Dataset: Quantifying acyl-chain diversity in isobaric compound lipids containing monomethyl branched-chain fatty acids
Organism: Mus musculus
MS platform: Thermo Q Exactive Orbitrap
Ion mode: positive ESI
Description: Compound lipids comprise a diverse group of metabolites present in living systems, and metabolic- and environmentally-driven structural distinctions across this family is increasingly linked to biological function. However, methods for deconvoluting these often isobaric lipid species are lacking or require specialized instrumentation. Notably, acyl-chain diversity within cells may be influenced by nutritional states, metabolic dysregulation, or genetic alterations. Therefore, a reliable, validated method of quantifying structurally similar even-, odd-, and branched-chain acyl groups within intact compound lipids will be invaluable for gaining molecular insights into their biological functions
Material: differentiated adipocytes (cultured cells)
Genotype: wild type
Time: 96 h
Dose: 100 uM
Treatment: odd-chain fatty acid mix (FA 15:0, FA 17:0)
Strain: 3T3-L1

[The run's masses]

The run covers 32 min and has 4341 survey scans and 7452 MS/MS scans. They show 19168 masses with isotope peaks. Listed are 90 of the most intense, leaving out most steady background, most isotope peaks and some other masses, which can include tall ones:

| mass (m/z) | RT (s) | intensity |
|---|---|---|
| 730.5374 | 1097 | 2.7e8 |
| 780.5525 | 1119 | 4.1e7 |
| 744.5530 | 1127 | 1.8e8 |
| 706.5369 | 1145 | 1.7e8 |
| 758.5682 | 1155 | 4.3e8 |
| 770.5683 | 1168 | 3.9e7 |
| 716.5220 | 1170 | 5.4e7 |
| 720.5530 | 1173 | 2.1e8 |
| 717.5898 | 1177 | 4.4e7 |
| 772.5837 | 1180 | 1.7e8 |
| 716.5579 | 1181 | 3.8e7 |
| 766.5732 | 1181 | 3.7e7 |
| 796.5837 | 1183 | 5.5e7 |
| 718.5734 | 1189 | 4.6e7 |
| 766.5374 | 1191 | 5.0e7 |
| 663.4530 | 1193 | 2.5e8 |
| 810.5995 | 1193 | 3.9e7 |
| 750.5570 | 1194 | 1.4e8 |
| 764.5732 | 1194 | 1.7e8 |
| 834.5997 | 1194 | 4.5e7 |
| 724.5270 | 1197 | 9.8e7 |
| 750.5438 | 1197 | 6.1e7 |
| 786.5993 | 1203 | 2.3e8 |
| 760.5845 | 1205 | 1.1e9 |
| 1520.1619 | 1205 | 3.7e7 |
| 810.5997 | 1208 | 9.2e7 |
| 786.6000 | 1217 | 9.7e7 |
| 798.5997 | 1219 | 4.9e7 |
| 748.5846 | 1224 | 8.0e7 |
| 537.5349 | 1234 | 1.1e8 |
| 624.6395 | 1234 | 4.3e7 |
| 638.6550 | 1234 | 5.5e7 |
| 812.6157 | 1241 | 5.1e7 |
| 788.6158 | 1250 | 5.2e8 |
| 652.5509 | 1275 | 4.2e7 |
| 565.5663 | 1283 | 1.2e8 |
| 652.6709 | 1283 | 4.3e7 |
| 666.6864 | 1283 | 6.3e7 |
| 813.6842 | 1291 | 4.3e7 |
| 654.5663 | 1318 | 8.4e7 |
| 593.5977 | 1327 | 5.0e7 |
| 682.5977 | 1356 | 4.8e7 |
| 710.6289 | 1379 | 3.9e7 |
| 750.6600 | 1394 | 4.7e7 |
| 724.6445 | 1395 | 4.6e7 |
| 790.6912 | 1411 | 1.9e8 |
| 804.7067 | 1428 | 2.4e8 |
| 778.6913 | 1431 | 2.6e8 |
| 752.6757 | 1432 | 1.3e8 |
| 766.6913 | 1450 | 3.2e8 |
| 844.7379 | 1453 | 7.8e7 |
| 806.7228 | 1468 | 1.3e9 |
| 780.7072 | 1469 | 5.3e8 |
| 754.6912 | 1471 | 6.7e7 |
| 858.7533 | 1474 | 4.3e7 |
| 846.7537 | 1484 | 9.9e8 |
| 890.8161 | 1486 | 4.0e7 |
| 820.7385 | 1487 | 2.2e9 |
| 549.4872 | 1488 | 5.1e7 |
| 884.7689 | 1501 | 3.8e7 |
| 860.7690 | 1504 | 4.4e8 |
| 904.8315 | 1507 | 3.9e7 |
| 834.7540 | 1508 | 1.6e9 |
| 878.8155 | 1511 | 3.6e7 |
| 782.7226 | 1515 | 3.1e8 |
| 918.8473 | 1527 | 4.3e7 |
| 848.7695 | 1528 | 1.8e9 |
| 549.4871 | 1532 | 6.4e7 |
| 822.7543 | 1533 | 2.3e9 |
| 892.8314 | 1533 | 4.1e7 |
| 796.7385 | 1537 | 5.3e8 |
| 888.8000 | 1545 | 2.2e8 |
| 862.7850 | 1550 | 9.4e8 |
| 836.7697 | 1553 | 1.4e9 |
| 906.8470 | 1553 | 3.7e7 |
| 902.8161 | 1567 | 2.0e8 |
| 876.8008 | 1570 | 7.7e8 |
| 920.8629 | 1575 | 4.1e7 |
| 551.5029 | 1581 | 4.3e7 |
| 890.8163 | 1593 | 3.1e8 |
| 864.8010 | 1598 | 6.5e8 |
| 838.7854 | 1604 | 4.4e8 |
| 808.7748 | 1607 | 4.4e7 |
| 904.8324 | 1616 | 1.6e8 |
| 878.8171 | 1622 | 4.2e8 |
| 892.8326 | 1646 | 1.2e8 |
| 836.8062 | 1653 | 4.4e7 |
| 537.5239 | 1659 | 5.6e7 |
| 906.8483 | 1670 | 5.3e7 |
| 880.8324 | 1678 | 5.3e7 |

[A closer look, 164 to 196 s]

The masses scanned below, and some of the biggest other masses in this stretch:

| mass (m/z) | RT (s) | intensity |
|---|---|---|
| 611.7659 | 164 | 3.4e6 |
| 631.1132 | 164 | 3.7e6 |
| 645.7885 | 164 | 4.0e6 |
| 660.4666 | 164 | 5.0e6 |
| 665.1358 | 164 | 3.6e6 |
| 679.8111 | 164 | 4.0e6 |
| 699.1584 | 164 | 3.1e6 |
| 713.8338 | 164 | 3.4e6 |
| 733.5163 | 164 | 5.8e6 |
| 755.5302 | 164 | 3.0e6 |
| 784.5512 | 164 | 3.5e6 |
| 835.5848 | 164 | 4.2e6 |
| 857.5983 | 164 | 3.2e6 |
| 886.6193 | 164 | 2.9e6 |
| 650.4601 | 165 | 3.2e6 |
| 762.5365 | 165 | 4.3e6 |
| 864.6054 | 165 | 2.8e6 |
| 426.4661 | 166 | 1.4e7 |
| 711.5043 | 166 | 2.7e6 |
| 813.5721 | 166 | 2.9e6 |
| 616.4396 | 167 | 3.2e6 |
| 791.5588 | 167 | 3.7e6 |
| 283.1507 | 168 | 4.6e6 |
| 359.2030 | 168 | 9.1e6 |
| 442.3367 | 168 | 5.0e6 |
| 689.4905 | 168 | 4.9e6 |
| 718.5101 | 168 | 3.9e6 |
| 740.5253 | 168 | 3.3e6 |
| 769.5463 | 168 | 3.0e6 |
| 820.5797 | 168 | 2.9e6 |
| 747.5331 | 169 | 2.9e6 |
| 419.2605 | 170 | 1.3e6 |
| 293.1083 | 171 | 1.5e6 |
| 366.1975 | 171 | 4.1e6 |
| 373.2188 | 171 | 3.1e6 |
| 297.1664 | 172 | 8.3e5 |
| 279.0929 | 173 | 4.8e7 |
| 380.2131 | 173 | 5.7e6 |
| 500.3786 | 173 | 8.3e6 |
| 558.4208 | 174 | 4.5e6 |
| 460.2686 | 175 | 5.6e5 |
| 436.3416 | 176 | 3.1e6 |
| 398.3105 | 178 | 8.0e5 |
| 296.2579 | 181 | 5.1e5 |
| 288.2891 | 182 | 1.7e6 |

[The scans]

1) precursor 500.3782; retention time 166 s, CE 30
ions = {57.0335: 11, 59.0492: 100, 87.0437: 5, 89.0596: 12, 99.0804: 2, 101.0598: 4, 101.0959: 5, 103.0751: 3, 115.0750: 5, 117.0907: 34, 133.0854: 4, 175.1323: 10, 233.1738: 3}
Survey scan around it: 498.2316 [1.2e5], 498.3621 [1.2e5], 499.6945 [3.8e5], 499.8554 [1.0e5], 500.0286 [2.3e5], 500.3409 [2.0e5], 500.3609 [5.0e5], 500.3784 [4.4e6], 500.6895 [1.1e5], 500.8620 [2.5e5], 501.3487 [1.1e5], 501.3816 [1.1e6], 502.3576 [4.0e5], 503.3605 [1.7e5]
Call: Assigned product ions: 117.0907 C6H13O2+, 59.0492 C3H7O+. Likely PPG (8), CC(O)COC(C)COC(C)COC(C)COC(C)COC(C)COC(C)COC(C)CO (C24H50O9, [M+NH4]+).
Candidates for C24H50O9 [M+NH4]+, with the chance of each:
  PPG (8), CC(O)COC(C)COC(C)COC(C)COC(C)COC(C)COC(C)COC(C)CO (0.71)
  CC(O)COC(C)COC(C)COC(C)COCC(C)OCC(C)OCC(C)OCC(C)O (0.06)
  something else (0.23)

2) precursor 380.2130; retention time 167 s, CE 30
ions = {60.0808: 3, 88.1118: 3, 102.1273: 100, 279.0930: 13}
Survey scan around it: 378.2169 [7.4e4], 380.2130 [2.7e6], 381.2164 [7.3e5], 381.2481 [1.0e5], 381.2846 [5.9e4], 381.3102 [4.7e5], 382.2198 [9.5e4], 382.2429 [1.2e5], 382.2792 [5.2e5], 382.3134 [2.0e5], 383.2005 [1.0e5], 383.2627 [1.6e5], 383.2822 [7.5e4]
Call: By mass alone: 102.1273 C6H16N+. Candidate ion formulas, none certain: C23H27FN3O+ 0.44.

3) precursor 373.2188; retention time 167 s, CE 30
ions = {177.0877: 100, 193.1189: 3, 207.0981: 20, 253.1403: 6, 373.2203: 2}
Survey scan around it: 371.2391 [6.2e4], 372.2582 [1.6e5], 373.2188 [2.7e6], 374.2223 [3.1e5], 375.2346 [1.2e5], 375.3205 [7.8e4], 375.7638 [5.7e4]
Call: Assigned product ions: 253.1403 C10H17N6O2+, 177.0877 C7H9N6+. Best ion formula, uncertain: C15H29N6O5+.
Candidates for C15H30N6O6 [M+H-H2O]+, with the chance of each:
  Hexa(methoxymethyl)melamine, COCN(COC)c1nc(N(COC)COC)nc(N(COC)COC)n1 (0.26)
  something else (0.74)

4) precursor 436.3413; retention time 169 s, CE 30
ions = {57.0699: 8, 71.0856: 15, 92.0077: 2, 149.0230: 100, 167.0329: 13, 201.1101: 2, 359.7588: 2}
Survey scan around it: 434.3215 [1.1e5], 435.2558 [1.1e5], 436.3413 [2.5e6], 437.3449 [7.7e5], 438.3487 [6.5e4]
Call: Fragment formulas: 149.0230 C8H5O3+, 71.0856 C5H11+. Ion C26H46NO4+, likely [M+NH4]+ of C26H42O4; structure open. Class: Benzene and substituted derivatives.
Candidates for C26H42O4 [M+NH4]+, with the chance of each:
  Dinonyl phthalate, CCCCCCCCCOC(=O)c1ccccc1C(=O)OCCCCCCCCC (0.11)
  Octyl decyl phthalate, CCCCCCCCCCOC(=O)c1ccccc1C(=O)OCCCCCCCC (0.05)
  1-O-heptyl 2-O-undecyl benzene-1,2-dicarboxylate, CCCCCCCCCCCOC(=O)c1ccccc1C(=O)OCCCCCCC (0.04)
  bis(2-ethylheptyl) benzene-1,2-dicarboxylate, CCCCCC(CC)COC(=O)c1ccccc1C(=O)OCC(CC)CCCCC (0.03)
  something else (0.77)

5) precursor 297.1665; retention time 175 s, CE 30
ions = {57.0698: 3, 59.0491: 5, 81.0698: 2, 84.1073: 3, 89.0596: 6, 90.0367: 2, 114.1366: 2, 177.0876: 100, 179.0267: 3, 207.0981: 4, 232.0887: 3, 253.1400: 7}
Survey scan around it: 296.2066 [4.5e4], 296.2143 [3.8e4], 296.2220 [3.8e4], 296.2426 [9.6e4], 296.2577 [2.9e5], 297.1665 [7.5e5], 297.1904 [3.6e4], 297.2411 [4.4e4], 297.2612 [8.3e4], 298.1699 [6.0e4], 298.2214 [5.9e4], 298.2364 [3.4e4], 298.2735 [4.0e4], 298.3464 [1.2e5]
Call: By mass alone: 89.0596 C4H9O2+, 59.0491 C3H7O+. Candidate ion formulas, none certain: C14H26NaO5+ 0.08.

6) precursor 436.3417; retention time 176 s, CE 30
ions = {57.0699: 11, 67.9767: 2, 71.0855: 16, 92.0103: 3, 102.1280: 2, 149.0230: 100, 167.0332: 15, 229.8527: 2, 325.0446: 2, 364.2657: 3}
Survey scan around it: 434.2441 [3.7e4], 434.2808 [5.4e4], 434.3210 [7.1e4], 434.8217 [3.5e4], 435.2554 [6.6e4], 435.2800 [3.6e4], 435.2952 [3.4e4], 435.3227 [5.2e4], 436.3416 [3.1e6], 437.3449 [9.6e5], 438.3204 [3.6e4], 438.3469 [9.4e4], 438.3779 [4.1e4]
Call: Assigned product ions: 167.0332 C8H7O4+, 149.0230 C8H5O3+, 71.0855 C5H11+. Ion C26H46NO4+, likely [M+NH4]+ of C26H42O4; structure open.
Candidates for C26H42O4 [M+NH4]+, with the chance of each:
  Dinonyl phthalate, CCCCCCCCCOC(=O)c1ccccc1C(=O)OCCCCCCCCC (0.11)
  Octyl decyl phthalate, CCCCCCCCCCOC(=O)c1ccccc1C(=O)OCCCCCCCC (0.05)
  1-O-heptyl 2-O-undecyl benzene-1,2-dicarboxylate, CCCCCCCCCCCOC(=O)c1ccccc1C(=O)OCCCCCCC (0.04)
  bis(2-ethylheptyl) benzene-1,2-dicarboxylate, CCCCCC(CC)COC(=O)c1ccccc1C(=O)OCC(CC)CCCCC (0.03)
  something else (0.77)

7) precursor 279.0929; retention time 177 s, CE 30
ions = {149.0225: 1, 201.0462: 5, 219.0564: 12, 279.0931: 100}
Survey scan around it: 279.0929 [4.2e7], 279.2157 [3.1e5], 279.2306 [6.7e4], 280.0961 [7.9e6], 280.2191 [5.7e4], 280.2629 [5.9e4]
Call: Mass differences fit C6H6 to 201.0462. Best ion formula, uncertain: C18H16OP+.

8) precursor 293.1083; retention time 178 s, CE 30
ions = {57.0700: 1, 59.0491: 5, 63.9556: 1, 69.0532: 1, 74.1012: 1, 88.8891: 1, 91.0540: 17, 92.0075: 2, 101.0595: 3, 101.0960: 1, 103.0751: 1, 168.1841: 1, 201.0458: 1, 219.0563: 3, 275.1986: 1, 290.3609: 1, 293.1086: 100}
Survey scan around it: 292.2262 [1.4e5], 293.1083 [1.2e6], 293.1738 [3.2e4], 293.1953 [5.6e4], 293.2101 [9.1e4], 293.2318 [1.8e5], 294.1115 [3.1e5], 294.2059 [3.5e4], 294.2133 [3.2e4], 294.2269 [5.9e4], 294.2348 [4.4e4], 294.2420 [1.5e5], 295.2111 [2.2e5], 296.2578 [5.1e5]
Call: Likely Benzyldiphenylphosphine oxide, O=P(Cc1ccccc1)(c1ccccc1)c1ccccc1 (C19H17OP, [M+H]+).

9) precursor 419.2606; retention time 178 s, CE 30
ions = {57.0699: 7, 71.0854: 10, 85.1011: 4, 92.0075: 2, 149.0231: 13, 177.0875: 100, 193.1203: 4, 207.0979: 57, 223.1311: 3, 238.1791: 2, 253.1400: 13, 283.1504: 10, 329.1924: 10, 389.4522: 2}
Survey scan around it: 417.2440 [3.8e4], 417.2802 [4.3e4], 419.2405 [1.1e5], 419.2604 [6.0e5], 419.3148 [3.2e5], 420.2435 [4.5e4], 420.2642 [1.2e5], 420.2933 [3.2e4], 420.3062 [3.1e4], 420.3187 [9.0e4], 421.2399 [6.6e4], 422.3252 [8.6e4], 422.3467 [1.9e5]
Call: Assigned ions: 329.1924 C13H25N6O4+, 149.0231 C8H5O3+, 71.0854 C5H11+. Tentatively COCCN(COC)c1nc(N(CCOC)COC)nc(N(COC)COC)n1 or a related isomer (C17H34N6O6, [M+H]+).
Candidates for C17H34N6O6 [M+H]+, with the chance of each:
  COCCN(COC)c1nc(N(CCOC)COC)nc(N(COC)COC)n1 (0.41)
  something else (0.59)

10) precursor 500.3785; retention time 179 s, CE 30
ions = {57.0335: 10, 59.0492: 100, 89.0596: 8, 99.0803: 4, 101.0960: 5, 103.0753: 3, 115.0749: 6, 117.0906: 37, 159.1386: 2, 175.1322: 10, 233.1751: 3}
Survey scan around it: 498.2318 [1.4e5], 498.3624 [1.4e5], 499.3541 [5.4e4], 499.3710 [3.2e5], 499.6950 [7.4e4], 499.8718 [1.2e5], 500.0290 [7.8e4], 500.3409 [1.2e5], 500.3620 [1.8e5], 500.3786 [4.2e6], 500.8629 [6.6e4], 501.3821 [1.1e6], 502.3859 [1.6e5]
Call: Assigned product ions: 175.1322 C9H19O3+, 117.0906 C6H13O2+, 115.0749 C6H11O2+, 89.0596 C4H9O2+, 59.0492 C3H7O+, 57.0335 C3H5O+. Likely PPG (8), CC(O)COC(C)COC(C)COC(C)COC(C)COC(C)COC(C)COC(C)CO (C24H50O9, [M+NH4]+). Class: Organooxygen compounds.
Candidates for C24H50O9 [M+NH4]+, with the chance of each:
  PPG (8), CC(O)COC(C)COC(C)COC(C)COC(C)COC(C)COC(C)COC(C)CO (0.72)
  CC(O)COC(C)COC(C)COC(C)COCC(C)OCC(C)OCC(C)OCC(C)O (0.06)
  something else (0.22)

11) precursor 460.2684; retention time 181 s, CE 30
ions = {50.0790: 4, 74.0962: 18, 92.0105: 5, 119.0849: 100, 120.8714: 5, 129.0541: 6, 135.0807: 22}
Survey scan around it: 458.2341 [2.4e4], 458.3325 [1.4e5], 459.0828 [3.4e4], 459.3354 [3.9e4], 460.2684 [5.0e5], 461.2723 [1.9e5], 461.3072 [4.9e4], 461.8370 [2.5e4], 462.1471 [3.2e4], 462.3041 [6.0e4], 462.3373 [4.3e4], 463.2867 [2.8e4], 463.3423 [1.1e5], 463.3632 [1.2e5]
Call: By mass alone: 129.0541 C6H9O3+, 119.0849 C9H11+, 74.0962 C4H12N+.

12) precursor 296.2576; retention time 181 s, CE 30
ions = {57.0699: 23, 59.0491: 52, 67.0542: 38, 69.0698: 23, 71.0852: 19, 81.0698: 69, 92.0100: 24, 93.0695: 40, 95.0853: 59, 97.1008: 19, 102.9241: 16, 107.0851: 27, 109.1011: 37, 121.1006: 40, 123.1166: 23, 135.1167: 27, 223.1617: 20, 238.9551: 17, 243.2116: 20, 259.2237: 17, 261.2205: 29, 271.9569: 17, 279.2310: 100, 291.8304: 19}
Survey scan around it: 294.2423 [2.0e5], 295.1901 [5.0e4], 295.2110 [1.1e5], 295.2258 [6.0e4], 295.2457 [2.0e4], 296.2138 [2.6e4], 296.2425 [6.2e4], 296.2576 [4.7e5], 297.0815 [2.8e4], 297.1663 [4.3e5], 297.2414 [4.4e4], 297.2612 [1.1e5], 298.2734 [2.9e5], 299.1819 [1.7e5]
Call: Mass differences fit NH3 to 279.2310, H2O + NH3 to 261.2205. Fragment formulas: 279.2310 C18H31O2+, 81.0698 C6H9+. Ion C18H34NO2+, likely [M+NH4]+ of C18H30O2; structure open.

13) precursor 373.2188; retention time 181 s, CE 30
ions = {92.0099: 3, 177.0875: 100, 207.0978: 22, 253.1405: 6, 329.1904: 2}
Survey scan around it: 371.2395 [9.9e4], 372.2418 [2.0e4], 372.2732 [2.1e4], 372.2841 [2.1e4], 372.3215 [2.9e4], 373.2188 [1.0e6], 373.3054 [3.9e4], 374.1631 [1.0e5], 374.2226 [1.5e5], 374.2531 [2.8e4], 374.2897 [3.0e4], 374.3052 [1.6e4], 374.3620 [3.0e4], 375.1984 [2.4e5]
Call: Assigned product ions: 253.1405 C10H17N6O2+, 207.0978 C7H15N2O5+. Best ion formula, uncertain: C15H29N6O5+.
Candidates for C15H30N6O6 [M+H-H2O]+, with the chance of each:
  Hexa(methoxymethyl)melamine, COCN(COC)c1nc(N(COC)COC)nc(N(COC)COC)n1 (0.26)
  something else (0.74)

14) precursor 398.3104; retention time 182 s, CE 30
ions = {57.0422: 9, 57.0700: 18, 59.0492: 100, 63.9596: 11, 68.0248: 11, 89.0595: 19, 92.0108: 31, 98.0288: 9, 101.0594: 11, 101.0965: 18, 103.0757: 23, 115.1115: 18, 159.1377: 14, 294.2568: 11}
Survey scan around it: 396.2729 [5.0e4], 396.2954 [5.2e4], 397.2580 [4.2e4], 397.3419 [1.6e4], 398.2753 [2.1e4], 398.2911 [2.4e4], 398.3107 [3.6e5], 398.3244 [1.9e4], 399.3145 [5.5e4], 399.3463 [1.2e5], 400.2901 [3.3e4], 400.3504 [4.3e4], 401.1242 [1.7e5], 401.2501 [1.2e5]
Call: Peaks explained: 103.0757 C5H11O2+, 59.0492 C3H7O+. Ion C19H44NO7+, likely [M+NH4]+ of C19H40O7; structure open.

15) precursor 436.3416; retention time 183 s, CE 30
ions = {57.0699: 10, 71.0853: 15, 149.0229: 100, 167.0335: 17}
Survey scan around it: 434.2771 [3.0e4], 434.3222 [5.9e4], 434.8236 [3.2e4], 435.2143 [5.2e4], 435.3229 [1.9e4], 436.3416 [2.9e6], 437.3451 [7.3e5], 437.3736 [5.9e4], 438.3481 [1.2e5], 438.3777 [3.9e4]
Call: Assigned product ions: 167.0335 C8H7O4+, 149.0229 C8H5O3+. Ion C26H46NO4+, likely [M+NH4]+ of C26H42O4; structure open.
Candidates for C26H42O4 [M+NH4]+, with the chance of each:
  Dinonyl phthalate, CCCCCCCCCOC(=O)c1ccccc1C(=O)OCCCCCCCCC (0.11)
  Octyl decyl phthalate, CCCCCCCCCCOC(=O)c1ccccc1C(=O)OCCCCCCCC (0.05)
  1-O-heptyl 2-O-undecyl benzene-1,2-dicarboxylate, CCCCCCCCCCCOC(=O)c1ccccc1C(=O)OCCCCCCC (0.04)
  bis(2-ethylheptyl) benzene-1,2-dicarboxylate, CCCCCC(CC)COC(=O)c1ccccc1C(=O)OCC(CC)CCCCC (0.03)
  something else (0.77)

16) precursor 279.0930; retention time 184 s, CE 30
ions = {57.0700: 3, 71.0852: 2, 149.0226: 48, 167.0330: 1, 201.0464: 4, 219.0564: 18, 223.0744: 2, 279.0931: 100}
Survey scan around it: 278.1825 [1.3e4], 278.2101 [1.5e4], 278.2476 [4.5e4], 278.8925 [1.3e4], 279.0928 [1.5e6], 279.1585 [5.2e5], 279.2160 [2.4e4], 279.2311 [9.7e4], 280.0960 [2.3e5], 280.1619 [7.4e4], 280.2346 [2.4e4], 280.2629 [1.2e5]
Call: Best ion formula, uncertain: C18H16OP+.

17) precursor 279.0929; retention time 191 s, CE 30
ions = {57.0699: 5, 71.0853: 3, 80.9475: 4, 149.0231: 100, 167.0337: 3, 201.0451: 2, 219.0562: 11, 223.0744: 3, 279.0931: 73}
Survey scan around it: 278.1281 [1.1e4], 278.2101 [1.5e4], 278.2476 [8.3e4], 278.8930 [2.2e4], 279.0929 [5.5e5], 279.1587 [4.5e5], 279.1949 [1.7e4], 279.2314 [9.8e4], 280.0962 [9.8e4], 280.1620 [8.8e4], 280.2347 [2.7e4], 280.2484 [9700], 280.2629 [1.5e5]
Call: Best ion formula, uncertain: C18H16OP+. Much of the strong signal is not assigned to this ion. The spectrum may be mixed.

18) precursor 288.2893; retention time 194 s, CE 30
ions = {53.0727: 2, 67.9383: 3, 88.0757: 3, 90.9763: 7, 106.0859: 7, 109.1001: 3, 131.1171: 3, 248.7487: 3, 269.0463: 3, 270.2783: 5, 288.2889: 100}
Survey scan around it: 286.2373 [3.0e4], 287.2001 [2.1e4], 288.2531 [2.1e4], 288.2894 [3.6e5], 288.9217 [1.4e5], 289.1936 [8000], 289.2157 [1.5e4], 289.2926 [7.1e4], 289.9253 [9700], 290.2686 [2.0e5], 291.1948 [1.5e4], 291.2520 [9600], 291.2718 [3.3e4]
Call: Mass differences fit H2O to 270.2783. Peaks explained: 270.2783 C17H36NO+, 109.1001 C8H13+. Best ion formula, uncertain: C17H38NO2+.

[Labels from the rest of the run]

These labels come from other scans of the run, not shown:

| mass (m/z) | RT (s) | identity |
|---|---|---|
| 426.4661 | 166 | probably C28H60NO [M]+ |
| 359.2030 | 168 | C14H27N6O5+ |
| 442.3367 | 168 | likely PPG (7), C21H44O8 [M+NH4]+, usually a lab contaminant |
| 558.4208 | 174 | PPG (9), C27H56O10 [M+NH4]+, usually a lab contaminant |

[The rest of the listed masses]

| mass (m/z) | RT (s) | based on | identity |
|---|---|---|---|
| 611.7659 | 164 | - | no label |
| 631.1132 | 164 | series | likely a PEG-type polymer or detergent, one of a series with steps of C2H4O |
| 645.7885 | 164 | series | likely a PEG-type polymer or detergent, one of a series with steps of C2H4O |
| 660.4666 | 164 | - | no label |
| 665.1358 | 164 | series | likely a PEG-type polymer or detergent, one of a series with steps of C2H4O |
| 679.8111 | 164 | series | likely a PEG-type polymer or detergent, one of a series with steps of C2H4O |
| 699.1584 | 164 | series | likely a PEG-type polymer or detergent, one of a series with steps of C2H4O |
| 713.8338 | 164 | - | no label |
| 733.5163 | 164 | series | likely a PEG-type polymer or detergent, one of a series with steps of C2H4O |
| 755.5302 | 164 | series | likely a PEG-type polymer or detergent, one of a series with steps of C2H4O |
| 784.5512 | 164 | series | likely a PEG-type polymer or detergent, one of a series with steps of C2H4O |
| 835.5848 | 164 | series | likely a PEG-type polymer or detergent, one of a series with steps of C2H4O |
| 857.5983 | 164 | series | likely a PEG-type polymer or detergent, one of a series with steps of C2H4O |
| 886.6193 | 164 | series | likely a PEG-type polymer or detergent, one of a series with steps of C2H4O |
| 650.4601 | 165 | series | likely a PEG-type polymer or detergent, one of a series with steps of C2H4O |
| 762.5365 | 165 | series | likely a PEG-type polymer or detergent, one of a series with steps of C2H4O |
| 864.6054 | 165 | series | likely a PEG-type polymer or detergent, one of a series with steps of C2H4O |
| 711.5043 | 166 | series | likely a PEG-type polymer or detergent, one of a series with steps of C2H4O |
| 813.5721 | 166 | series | likely a PEG-type polymer or detergent, one of a series with steps of C2H4O |
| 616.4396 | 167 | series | likely a PEG-type polymer or detergent, one of a series with steps of C2H4O |
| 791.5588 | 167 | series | likely a PEG-type polymer or detergent, one of a series with steps of C2H4O |
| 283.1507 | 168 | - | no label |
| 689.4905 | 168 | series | likely a PEG-type polymer or detergent, one of a series with steps of C2H4O |
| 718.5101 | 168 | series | likely a PEG-type polymer or detergent, one of a series with steps of C2H4O |
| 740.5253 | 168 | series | likely a PEG-type polymer or detergent, one of a series with steps of C2H4O |
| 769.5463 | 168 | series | likely a PEG-type polymer or detergent, one of a series with steps of C2H4O |
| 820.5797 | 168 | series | likely a PEG-type polymer or detergent, one of a series with steps of C2H4O |
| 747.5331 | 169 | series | likely a PEG-type polymer or detergent, one of a series with steps of C2H4O |
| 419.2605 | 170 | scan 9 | tentatively COCCN(COC)c1nc(N(CCOC)COC)nc(N(COC)COC)n1 or an isomer, C17H34N6O6 [M+H]+, usually a lab contaminant |
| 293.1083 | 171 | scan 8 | likely Benzyldiphenylphosphine oxide, C19H17OP [M+H]+, usually a lab contaminant |
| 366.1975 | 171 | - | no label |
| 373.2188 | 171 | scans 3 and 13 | tentatively C15H29N6O5+ |
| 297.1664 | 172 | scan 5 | no label |
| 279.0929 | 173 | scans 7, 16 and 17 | tentatively C18H16OP+ |
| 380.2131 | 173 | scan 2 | no label |
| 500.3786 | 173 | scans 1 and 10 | likely PPG (8), C24H50O9 [M+NH4]+, usually a lab contaminant |
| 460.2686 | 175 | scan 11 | no label |
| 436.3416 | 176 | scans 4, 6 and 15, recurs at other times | probably C26H42O4 [M+NH4]+ (perhaps background, or a peak's tail) |
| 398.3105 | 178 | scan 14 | probably C19H40O7 [M+NH4]+ |
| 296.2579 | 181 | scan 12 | probably C18H30O2 [M+NH4]+ |
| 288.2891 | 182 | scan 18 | tentatively C17H38NO2+ |